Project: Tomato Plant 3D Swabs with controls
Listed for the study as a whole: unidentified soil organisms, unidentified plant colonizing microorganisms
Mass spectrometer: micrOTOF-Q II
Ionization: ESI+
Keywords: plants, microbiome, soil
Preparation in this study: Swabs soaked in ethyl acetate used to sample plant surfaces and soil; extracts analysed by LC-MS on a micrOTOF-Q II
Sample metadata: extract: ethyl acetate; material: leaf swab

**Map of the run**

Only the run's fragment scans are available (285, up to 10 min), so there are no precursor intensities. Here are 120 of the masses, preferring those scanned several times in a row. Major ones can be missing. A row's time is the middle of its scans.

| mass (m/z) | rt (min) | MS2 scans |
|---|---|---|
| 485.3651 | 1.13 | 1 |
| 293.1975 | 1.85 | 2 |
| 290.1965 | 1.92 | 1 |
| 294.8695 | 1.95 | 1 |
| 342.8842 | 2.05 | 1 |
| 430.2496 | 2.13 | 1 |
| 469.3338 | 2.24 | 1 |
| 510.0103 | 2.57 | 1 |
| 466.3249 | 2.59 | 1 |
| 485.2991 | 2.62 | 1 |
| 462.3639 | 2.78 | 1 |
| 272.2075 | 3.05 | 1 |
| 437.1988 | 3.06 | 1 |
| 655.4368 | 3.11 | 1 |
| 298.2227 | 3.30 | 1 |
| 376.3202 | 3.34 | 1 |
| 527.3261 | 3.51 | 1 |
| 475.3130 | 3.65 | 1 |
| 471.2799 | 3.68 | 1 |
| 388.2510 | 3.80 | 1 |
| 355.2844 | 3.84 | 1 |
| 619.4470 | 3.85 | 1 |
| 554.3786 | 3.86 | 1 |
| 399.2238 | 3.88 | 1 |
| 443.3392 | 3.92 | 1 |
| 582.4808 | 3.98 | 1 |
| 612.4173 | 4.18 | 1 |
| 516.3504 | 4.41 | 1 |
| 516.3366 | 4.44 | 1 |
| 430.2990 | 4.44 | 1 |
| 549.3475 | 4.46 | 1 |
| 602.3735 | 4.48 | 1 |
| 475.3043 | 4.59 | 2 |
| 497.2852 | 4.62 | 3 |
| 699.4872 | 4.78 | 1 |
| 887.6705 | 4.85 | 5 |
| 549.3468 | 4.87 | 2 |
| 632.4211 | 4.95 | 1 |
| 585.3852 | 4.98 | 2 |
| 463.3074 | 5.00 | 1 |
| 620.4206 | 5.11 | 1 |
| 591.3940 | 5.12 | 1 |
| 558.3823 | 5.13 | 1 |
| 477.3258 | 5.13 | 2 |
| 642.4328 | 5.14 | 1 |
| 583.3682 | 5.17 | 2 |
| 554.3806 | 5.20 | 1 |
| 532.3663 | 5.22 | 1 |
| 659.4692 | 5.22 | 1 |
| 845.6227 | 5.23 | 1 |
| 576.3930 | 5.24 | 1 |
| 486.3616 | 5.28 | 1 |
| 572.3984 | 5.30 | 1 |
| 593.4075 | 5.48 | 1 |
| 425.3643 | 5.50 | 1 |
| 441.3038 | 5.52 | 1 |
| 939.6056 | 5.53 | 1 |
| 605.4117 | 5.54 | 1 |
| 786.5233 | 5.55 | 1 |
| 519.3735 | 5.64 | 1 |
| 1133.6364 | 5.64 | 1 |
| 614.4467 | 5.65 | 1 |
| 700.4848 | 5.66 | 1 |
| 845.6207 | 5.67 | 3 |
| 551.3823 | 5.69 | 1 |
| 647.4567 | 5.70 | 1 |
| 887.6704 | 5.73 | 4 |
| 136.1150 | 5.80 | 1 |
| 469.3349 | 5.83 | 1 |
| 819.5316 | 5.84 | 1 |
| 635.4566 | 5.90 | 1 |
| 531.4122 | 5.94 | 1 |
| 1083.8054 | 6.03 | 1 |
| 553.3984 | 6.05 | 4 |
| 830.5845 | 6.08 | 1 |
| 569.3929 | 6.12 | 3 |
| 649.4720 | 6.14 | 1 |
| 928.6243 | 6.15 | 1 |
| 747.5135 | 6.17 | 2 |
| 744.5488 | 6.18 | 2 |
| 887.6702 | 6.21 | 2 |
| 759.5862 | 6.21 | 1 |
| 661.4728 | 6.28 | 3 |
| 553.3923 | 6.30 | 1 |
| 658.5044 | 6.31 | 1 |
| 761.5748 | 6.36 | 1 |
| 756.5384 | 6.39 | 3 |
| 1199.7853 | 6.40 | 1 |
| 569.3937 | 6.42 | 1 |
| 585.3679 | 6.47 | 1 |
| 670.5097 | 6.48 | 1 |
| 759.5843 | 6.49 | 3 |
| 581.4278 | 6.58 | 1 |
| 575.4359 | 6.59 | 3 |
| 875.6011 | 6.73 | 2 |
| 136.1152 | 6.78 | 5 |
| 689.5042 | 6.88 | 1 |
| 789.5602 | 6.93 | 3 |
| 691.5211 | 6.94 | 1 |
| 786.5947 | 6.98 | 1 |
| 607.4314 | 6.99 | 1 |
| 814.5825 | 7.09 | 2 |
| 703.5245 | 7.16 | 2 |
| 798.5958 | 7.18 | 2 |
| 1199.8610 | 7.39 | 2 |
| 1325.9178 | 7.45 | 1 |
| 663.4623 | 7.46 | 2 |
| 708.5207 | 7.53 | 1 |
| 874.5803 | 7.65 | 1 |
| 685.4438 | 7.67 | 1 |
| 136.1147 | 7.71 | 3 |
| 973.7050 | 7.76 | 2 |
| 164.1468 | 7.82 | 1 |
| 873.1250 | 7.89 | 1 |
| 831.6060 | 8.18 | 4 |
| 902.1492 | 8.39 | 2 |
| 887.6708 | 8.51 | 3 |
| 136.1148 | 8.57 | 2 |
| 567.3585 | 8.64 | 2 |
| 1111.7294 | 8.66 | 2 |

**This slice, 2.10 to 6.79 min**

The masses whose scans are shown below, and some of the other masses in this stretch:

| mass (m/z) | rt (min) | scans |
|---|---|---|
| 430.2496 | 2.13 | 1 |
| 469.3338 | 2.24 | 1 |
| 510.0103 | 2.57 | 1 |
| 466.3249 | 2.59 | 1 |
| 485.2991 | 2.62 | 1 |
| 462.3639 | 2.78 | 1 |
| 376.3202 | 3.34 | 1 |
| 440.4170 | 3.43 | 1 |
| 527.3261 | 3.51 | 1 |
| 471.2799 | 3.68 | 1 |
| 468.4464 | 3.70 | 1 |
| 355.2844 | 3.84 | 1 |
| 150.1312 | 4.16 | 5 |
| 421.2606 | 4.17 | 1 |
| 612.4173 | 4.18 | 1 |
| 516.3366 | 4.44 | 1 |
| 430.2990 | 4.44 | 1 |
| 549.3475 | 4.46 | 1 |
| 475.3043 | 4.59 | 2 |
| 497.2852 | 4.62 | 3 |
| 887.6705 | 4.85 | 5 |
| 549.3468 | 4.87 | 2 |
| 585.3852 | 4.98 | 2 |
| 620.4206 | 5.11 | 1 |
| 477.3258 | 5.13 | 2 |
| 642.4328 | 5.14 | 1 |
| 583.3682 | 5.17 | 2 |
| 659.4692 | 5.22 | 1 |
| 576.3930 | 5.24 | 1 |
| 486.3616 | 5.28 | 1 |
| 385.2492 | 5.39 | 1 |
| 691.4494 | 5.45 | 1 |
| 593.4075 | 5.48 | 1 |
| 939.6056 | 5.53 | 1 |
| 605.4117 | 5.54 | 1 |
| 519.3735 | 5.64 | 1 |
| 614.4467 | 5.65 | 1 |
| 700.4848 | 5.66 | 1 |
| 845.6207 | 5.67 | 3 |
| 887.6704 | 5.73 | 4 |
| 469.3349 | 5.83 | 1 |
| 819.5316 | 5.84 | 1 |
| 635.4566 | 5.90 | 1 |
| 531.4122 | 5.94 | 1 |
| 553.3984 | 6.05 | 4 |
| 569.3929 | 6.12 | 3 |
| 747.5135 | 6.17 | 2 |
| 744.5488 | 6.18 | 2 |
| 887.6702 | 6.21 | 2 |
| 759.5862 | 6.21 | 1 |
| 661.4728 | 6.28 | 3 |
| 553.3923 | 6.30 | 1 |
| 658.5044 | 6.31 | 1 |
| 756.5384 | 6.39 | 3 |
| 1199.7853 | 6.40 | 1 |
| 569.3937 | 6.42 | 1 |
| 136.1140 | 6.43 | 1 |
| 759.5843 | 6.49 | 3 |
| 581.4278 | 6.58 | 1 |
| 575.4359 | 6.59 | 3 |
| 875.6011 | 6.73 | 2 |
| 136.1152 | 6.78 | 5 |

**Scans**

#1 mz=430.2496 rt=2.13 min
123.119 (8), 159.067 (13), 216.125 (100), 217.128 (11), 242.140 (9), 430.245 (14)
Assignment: Likely COC(=O)CCC(=O)OCCN1C(C)(C)CC(OC(=O)CCC(=O)OC)CC1(C)C (C21H35NO8, [M+H]+). Estimated probability 0.76.
Annotated peaks: 123.119 C9H15+; 159.067 C7H11O4+ (piece *CCOC(=O)CCC(=O)OC); 216.125 C10H18NO4+; 242.140 C12H20NO4+; 430.245 C21H36NO8+ (precursor)
Chance of each structure for C21H35NO8 [M+H]+: COC(=O)CCC(=O)OCCN1C(C)(C)CC(OC(=O)CCC(=O)OC)CC1(C)C: 76%; not listed: 24%

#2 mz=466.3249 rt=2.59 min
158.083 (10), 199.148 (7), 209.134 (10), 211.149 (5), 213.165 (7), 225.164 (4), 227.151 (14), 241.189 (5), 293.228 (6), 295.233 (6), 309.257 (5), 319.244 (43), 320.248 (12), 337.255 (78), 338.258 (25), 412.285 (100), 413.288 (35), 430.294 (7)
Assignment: Tentatively glycocholic acid, CC(CCC(=O)NCC(=O)O)C1CCC2C3C(O)CC4CC(O)CCC4(C)C3CC(O)C12C (C26H43NO6, [M+H]+). Estimated probability 0.57. Likely class: Steroids and steroid derivatives.
Annotated peaks: 158.083 C7H12NO3+; 199.148 C15H19+; 209.134 C16H17+; 211.149 C16H19+; 213.165 C16H21+; 225.164 C17H21+; 309.257 C23H33+; 319.244 C24H31+; 337.255 C24H33O+; 412.285 C26H38NO3+ (3 H2O lost); 430.294 C26H40NO4+ (2 H2O lost)
Chance of each structure for C26H43NO6 [M+H]+: glycocholic acid, CC(CCC(=O)NCC(=O)O)C1CCC2C3C(O)CC4CC(O)CCC4(C)C3CC(O)C12C: 57%; CC(CCC(=O)NCC(=O)O)C1CCC2C3(O)CCC4CC(O)CCC4(C)C3CC(O)C12C: 6%; not listed: 37%

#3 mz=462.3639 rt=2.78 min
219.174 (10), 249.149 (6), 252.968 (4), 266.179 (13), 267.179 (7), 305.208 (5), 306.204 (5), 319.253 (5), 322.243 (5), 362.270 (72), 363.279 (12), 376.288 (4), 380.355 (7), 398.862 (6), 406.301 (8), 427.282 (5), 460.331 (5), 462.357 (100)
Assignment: C28H48NO4+; most likely C28H47NO4 as [M+H]+. No structure assigned. A better scan would help confirm this. Estimated probability 0.74.
Annotated peaks: 219.174 C15H23O+; 249.149 C15H21O3+; 266.179 C15H24NO3+; 322.243 C19H32NO3+; 362.270 C22H36NO3+; 376.288 C23H38NO3+ (C5H10O lost); 380.355 C24H46NO2+ (C4H2O2 lost); 406.301 C24H40NO4+ (C4H8 lost); 462.357 C28H48NO4+ (precursor)
Chance of each structure for C28H47NO4 [M+H]+: CC(C)(C)c1cc(CCC(=O)OCCN2C(C)(C)CC(O)CC2(C)C)cc(C(C)(C)C)c1O (in silico): 13%; CC(C)(C)c1cc(CCC(=O)OC2CC(C)(C)N(CCO)C(C)(C)C2)cc(C(C)(C)C)c1O: 5%; CCCCc1cc(CCC(=O)OCCN2C(C)(C)CC(O)CC2(C)C)cc(CCCC)c1O: 4%; not listed: 78%

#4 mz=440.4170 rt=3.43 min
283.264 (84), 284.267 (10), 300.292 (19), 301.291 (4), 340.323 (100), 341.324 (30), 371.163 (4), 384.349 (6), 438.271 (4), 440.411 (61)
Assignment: C27H54NO3+; most likely C27H53NO3 as [M+H]+. No structure assigned. Estimated probability 0.87.
Annotated peaks: 283.264 C18H35O2+; 300.292 C18H38NO2+; 340.323 C21H42NO2+; 384.349 C23H46NO3+ (C4H8 lost); 440.411 C27H54NO3+ (precursor)
Chance of each structure for C27H53NO3 [M+H]+: CCCCCCCCCCCCCCCC(=O)OCCN1C(C)(C)CC(O)CC1(C)C (in silico): 22%; not listed: 78%

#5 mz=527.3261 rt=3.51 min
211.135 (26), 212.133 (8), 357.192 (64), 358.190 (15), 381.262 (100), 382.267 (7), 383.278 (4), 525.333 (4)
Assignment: [M+Na]+ of C26H48O9; probably Rha-C10-C10, CCCCCCCC(CC(=O)O)OC(=O)CC(CCCCCCC)OC1OC(C)C(O)C(O)C1O or a near isomer. Estimated probability 0.80. Likely class: Fatty Acyls.
Annotated peaks: 211.135 C12H19O3+; 381.262 C20H38NaO5+

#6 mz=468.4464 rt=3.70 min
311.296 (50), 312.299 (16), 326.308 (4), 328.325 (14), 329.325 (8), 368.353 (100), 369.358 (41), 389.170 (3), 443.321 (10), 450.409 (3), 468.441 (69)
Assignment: [M+H]+ of C29H57NO3; a weak lead is CCCCCCCCCCCCCCCCCC(=O)OCCN1C(C)(C)CC(O)CC1(C)C or something close to it. Estimated probability 0.61. Likely class: Fatty Acyls.
Annotated peaks: 311.296 C20H39O2+; 328.325 C20H42NO2+; 368.353 C23H46NO2+; 468.441 C29H58NO3+ (precursor)

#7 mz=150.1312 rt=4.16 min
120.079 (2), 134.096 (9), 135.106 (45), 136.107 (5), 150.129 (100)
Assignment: Best ion formula, uncertain: C10H16N+. Estimated probability 0.90.
Annotated peaks: 134.096 C9H12N+ (CH4 lost); 150.129 C10H16N+ (precursor)

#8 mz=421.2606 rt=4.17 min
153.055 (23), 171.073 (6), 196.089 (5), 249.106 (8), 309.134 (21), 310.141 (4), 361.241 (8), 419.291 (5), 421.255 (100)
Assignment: Best ion formula, uncertain: C22H38NaO6+. A better scan would help confirm this. Estimated probability 0.69.
Annotated peaks: 309.134 C14H22NaO6+; 421.255 C22H38NaO6+ (precursor)

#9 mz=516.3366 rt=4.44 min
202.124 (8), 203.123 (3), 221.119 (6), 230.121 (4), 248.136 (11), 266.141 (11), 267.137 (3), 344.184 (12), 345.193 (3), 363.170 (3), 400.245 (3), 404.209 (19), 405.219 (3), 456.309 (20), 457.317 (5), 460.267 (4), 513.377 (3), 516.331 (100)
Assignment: C28H47NNaO6+; most likely C28H47NO6 as [M+Na]+. No structure assigned. A better scan would help confirm this. Estimated probability 0.71.
Annotated peaks: 202.124 C13H16NO+; 221.119 C13H17O3+; 230.121 C14H16NO2+; 344.184 C18H27NNaO4+; 400.245 C22H35NNaO4+; 404.209 C20H31NNaO6+; 456.309 C26H43NNaO4+ (C2H4O2 lost); 460.267 C24H39NNaO6+ (C4H8 lost); 516.331 C28H47NNaO6+ (precursor)

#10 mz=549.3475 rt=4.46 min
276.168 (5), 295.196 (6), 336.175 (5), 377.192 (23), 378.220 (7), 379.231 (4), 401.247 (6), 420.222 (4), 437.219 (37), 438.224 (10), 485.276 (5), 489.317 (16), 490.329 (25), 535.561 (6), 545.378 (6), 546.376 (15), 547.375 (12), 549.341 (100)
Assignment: Best ion formula, uncertain: C29H50NaO8+. Estimated probability 0.51.
Annotated peaks: 377.192 C19H30NaO6+; 379.231 C18H35O8+; 437.219 C21H34NaO8+; 489.317 C27H46NaO6+ (C2H4O2 lost); 549.341 C29H50NaO8+ (precursor)

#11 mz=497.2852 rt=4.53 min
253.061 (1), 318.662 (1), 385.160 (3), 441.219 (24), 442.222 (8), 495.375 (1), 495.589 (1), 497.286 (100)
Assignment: C28H43NaO4P+; most likely C28H43O4P as [M+Na]+. No structure assigned. This ion alone may not settle the call. Estimated probability 0.71.
Annotated peaks: 385.160 C20H27NaO4P+; 441.219 C24H35NaO4P+ (C4H8 lost); 497.286 C28H43NaO4P+ (precursor)

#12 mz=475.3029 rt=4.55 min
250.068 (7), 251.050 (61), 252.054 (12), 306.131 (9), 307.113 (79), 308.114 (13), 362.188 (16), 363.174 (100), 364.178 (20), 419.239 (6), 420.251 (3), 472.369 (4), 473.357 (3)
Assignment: Appears at about the same time as scan 11, and the two masses fit one molecule, C28H43O4P, as [M+Na]+ there and [M+H]+ here. The ion is then C28H44O4P+.
Annotated peaks: 307.113 C16H20O4P+; 363.174 C20H28O4P+; 419.239 C24H36O4P+ (C4H8 lost)
Chance of each structure for C28H43O4P [M+H]+: bis(2,4-ditert-butylphenyl) hydrogen phosphate, CC(C)(C)c1ccc(OP(=O)(O)Oc2ccc(C(C)(C)C)cc2C(C)(C)C)c(C(C)(C)C)c1: 36%; not listed: 64%

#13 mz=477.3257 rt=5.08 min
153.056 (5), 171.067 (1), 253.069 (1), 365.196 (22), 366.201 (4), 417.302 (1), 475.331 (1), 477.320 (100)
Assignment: C26H46NaO6+; most likely C26H46O6 as [M+Na]+. No structure assigned. A better scan would help confirm this. Estimated probability 0.71.
Annotated peaks: 153.056 C8H9O3+; 365.196 C18H30NaO6+; 477.320 C26H46NaO6+ (precursor)

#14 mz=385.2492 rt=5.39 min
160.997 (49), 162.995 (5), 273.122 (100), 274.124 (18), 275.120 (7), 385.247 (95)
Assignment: C19H37N4S2+; most likely C19H36N4S2 as [M+H]+. No structure assigned. Estimated probability 0.71.
Annotated peaks: 273.122 C11H21N4S2+; 385.247 C19H37N4S2+ (precursor)
Chance of each structure for C19H36N4S2 [M+H]+: 6-(dioctylamino)-1H-1,3,5-triazine-2,4-dithione, CCCCCCCCN(CCCCCCCC)c1nc(=S)[nH]c(=S)[nH]1: 10%; 6-[bis(2-ethylhexyl)amino]-1H-1,3,5-triazine-2,4-dithione, CCCCC(CC)CN(CC(CC)CCCC)c1nc(=S)[nH]c(=S)[nH]1: 6%; not listed: 84%

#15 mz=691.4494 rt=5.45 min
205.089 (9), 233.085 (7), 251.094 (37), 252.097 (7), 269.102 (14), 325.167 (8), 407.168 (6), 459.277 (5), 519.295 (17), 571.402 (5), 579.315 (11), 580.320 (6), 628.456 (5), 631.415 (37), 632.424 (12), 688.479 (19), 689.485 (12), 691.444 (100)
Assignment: Best ion formula, uncertain: C37H64NaO10+. Estimated probability 0.58.
Annotated peaks: 205.089 C12H13O3+; 233.085 C13H13O4+; 251.094 C13H15O5+; 407.168 C19H28NaO8+; 459.277 C25H40NaO6+; 519.295 C27H44NaO8+; 579.315 C29H48NaO10+; 631.415 C35H60NaO8+ (C2H4O2 lost); 691.444 C37H64NaO10+ (precursor)

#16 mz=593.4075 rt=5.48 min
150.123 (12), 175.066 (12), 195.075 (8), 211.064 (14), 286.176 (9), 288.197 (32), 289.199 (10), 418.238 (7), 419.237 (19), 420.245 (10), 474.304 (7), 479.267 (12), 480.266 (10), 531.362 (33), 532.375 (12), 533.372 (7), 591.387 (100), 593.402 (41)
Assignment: Best ion formula, uncertain: C32H58NaO8+. A better scan would help confirm this.

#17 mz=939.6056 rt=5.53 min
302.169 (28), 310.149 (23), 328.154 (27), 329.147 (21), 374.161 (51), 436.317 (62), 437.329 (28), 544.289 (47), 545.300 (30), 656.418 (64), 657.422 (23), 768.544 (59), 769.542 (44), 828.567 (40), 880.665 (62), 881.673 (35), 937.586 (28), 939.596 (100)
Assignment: Best ion formula, uncertain: C56H84NaO10+. A better scan would help confirm this. Estimated probability 0.74.
Annotated peaks: 329.147 C12H25O10+; 545.300 C36H42NaO3+; 939.596 C56H84NaO10+ (precursor)
Chance of each structure for C56H84O10 [M+Na]+: CC(C)(C)c1cc(CCC(=O)OCC(CO)(COC(=O)CCc2cc(C(C)(C)C)c(O)c(C(C)(C)C)c2)COC(=O)CCc2cc(C(C)(C)C)c(O)c(C(C)(C)C)c2)cc(C(C)(C)C)c1O: 35%; not listed: 65%

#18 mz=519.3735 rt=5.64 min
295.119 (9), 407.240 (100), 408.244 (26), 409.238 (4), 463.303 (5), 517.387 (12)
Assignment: C29H52NaO6+; most likely C29H52O6 as [M+Na]+. No structure assigned. Estimated probability 0.82.
Annotated peaks: 295.119 C13H20NaO6+; 407.240 C21H36NaO6+; 463.303 C25H44NaO6+ (C4H8 lost)

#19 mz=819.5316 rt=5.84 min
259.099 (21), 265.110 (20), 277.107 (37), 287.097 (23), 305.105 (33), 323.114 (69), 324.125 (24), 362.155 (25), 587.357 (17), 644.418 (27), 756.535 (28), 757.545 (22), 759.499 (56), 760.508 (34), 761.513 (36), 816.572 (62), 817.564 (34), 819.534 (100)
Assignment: Best ion formula, uncertain: C44H76NaO12+. A better scan would help confirm this. Estimated probability 0.66.
Annotated peaks: 259.099 C15H15O4+; 265.110 C14H17O5+; 287.097 C9H19O10+; 305.105 C16H17O6+; 587.357 C32H52NaO8+; 759.499 C42H72NaO10+ (C2H4O2 lost); 761.513 C42H74NaO10+ (C2H2O2 lost); 819.534 C44H76NaO12+ (precursor)

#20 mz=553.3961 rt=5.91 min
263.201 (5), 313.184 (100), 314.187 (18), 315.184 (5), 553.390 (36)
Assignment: Best ion formula, uncertain: C30H58NaO5S+. A better scan would help confirm this. Estimated probability 0.57.
Chance of each structure for C30H58O5S [M+Na]+: Didodecyl 3,3'-sulphinylbispropionate, CCCCCCCCCCCCOC(=O)CC[S+]([O-])CCC(=O)OCCCCCCCCCCCC: 20%; not listed: 80%

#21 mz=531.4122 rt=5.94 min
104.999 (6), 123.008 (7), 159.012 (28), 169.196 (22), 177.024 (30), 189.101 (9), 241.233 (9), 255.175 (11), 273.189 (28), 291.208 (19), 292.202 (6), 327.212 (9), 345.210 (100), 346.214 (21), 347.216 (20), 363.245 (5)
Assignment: [M+H]+ of C30H58O5S; a weak lead is CCCCCCCCCCCCOC(=O)CCSCCC(=O)OCCCCCCC(O)CCCCC or something close to it. Estimated probability 0.51.
Annotated peaks: 159.012 C6H7O3S+; 169.196 C12H25+; 177.024 C6H9O4S+; 255.175 C18H23O+; 345.210 C18H33O4S+

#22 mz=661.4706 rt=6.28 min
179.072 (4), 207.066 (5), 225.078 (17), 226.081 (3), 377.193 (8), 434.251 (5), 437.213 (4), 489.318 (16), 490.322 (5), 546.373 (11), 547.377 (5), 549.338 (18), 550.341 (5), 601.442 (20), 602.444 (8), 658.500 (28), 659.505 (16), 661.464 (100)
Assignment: Best ion formula, uncertain: C37H66NaO8+. A better scan would help confirm this. Estimated probability 0.74.
Annotated peaks: 179.072 C10H11O3+; 225.078 C11H13O5+; 377.193 C19H30NaO6+; 437.213 C21H34NaO8+; 489.318 C27H46NaO6+; 549.338 C29H50NaO8+; 601.442 C35H62NaO6+ (C2H4O2 lost); 661.464 C37H66NaO8+ (precursor)

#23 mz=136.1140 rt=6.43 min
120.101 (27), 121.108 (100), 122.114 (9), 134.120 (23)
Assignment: Best ion formula, uncertain: C9H14N+. A better scan would help confirm this.

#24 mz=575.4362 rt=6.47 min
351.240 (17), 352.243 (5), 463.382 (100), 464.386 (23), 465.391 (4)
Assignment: Best ion formula, uncertain: C33H60NaO6+. A better scan would help confirm this. Estimated probability 0.67.
Chance of each structure for C33H60O6 [M+Na]+: tris(2-ethylhexyl) cyclohexane-1,2,4-tricarboxylate, CCCCC(CC)COC(=O)C1CCC(C(=O)OCC(CC)CCCC)C(C(=O)OCC(CC)CCCC)C1: 19%; tris(2-ethylhexyl) cyclohexane-1,3,5-tricarboxylate, CCCCC(CC)COC(=O)C1CC(C(=O)OCC(CC)CCCC)CC(C(=O)OCC(CC)CCCC)C1: 6%; not listed: 75%

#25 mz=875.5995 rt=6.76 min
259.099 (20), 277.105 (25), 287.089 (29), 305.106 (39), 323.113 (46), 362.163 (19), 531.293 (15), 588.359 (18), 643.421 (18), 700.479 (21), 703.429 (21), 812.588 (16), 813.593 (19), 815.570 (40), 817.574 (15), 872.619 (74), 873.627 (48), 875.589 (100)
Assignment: Best ion formula, uncertain: C48H84NaO12+. Estimated probability 0.57.
Annotated peaks: 259.099 C15H15O4+; 305.106 C16H17O6+; 531.293 C28H44NaO8+; 643.421 C36H60NaO8+; 813.593 C47H82NaO9+ (CH2O3 lost); 875.589 C48H84NaO12+ (precursor)

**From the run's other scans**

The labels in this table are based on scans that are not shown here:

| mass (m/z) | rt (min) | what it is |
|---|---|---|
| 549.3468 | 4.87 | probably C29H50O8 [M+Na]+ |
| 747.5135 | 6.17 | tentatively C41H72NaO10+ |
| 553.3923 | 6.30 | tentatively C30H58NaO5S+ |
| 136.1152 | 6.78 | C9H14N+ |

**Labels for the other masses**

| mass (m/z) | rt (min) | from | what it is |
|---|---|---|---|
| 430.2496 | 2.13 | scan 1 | likely COC(=O)CCC(=O)OCCN1C(C)(C)CC(OC(=O)CCC(=O)OC)CC1(C)C, C21H35NO8 [M+H]+, usually a lab contaminant |
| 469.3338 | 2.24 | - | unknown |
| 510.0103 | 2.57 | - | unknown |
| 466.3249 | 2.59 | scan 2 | tentatively glycocholic acid, C26H43NO6 [M+H]+ |
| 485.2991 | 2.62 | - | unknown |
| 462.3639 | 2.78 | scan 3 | probably C28H47NO4 [M+H]+ |
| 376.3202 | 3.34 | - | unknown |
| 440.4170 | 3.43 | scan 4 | probably C27H53NO3 [M+H]+ |
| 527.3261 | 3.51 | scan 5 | likely Rha-C10-C10 or an isomer, C26H48O9 [M+Na]+ |
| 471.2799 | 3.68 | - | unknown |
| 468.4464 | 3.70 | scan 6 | tentatively CCCCCCCCCCCCCCCCCC(=O)OCCN1C(C)(C)CC(O)CC1(C)C or an isomer, C29H57NO3 [M+H]+, usually a lab contaminant |
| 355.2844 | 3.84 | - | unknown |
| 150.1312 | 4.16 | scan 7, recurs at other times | tentatively C10H16N+ (perhaps background, or a peak's tail) |
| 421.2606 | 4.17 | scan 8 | tentatively C22H38NaO6+ |
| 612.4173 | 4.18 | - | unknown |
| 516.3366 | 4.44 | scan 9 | probably C28H47NO6 [M+Na]+ |
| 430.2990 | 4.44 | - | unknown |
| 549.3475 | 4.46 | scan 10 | tentatively C29H50NaO8+ |
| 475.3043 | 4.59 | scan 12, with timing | probably [M+H]+ of the molecule that gives 497.2852 (C28H43O4P) |
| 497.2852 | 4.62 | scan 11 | probably C28H43O4P [M+Na]+ |
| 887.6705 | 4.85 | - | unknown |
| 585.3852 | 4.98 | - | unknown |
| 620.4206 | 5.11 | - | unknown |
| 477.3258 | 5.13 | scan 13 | probably C26H46O6 [M+Na]+ |
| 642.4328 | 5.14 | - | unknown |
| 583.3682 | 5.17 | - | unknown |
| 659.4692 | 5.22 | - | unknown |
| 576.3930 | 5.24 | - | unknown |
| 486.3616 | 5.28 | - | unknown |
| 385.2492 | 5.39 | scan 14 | probably C19H36N4S2 [M+H]+ |
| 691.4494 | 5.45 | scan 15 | tentatively C37H64NaO10+ |
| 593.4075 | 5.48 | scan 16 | tentatively C32H58NaO8+ |
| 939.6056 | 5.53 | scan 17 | tentatively C56H84NaO10+ |
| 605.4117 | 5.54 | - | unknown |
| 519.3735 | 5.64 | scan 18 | probably C29H52O6 [M+Na]+ |
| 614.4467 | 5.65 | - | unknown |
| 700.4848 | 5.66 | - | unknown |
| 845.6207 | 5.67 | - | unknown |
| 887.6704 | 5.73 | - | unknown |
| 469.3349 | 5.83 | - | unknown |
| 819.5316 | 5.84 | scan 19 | tentatively C44H76NaO12+ |
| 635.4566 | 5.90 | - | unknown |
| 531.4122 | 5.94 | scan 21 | tentatively CCCCCCCCCCCCOC(=O)CCSCCC(=O)OCCCCCCC(O)CCCCC or an isomer, C30H58O5S [M+H]+, usually a lab contaminant |
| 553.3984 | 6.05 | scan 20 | tentatively C30H58NaO5S+ |
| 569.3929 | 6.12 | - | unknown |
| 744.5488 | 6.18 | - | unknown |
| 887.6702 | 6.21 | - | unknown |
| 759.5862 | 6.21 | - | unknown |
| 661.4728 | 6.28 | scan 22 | tentatively C37H66NaO8+ |
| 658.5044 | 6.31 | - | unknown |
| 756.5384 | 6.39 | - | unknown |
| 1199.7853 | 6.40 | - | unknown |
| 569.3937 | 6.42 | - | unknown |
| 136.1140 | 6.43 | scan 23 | tentatively C9H14N+ |
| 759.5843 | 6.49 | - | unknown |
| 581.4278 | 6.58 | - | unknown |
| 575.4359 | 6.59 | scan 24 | tentatively C33H60NaO6+ |
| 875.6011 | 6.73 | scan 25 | tentatively C48H84NaO12+ |

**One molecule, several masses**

- At 4.62 min, 2 masses probably come from one molecule, C28H43O4P: 497.2852 [M+Na]+ and 475.3043 [M+H]+.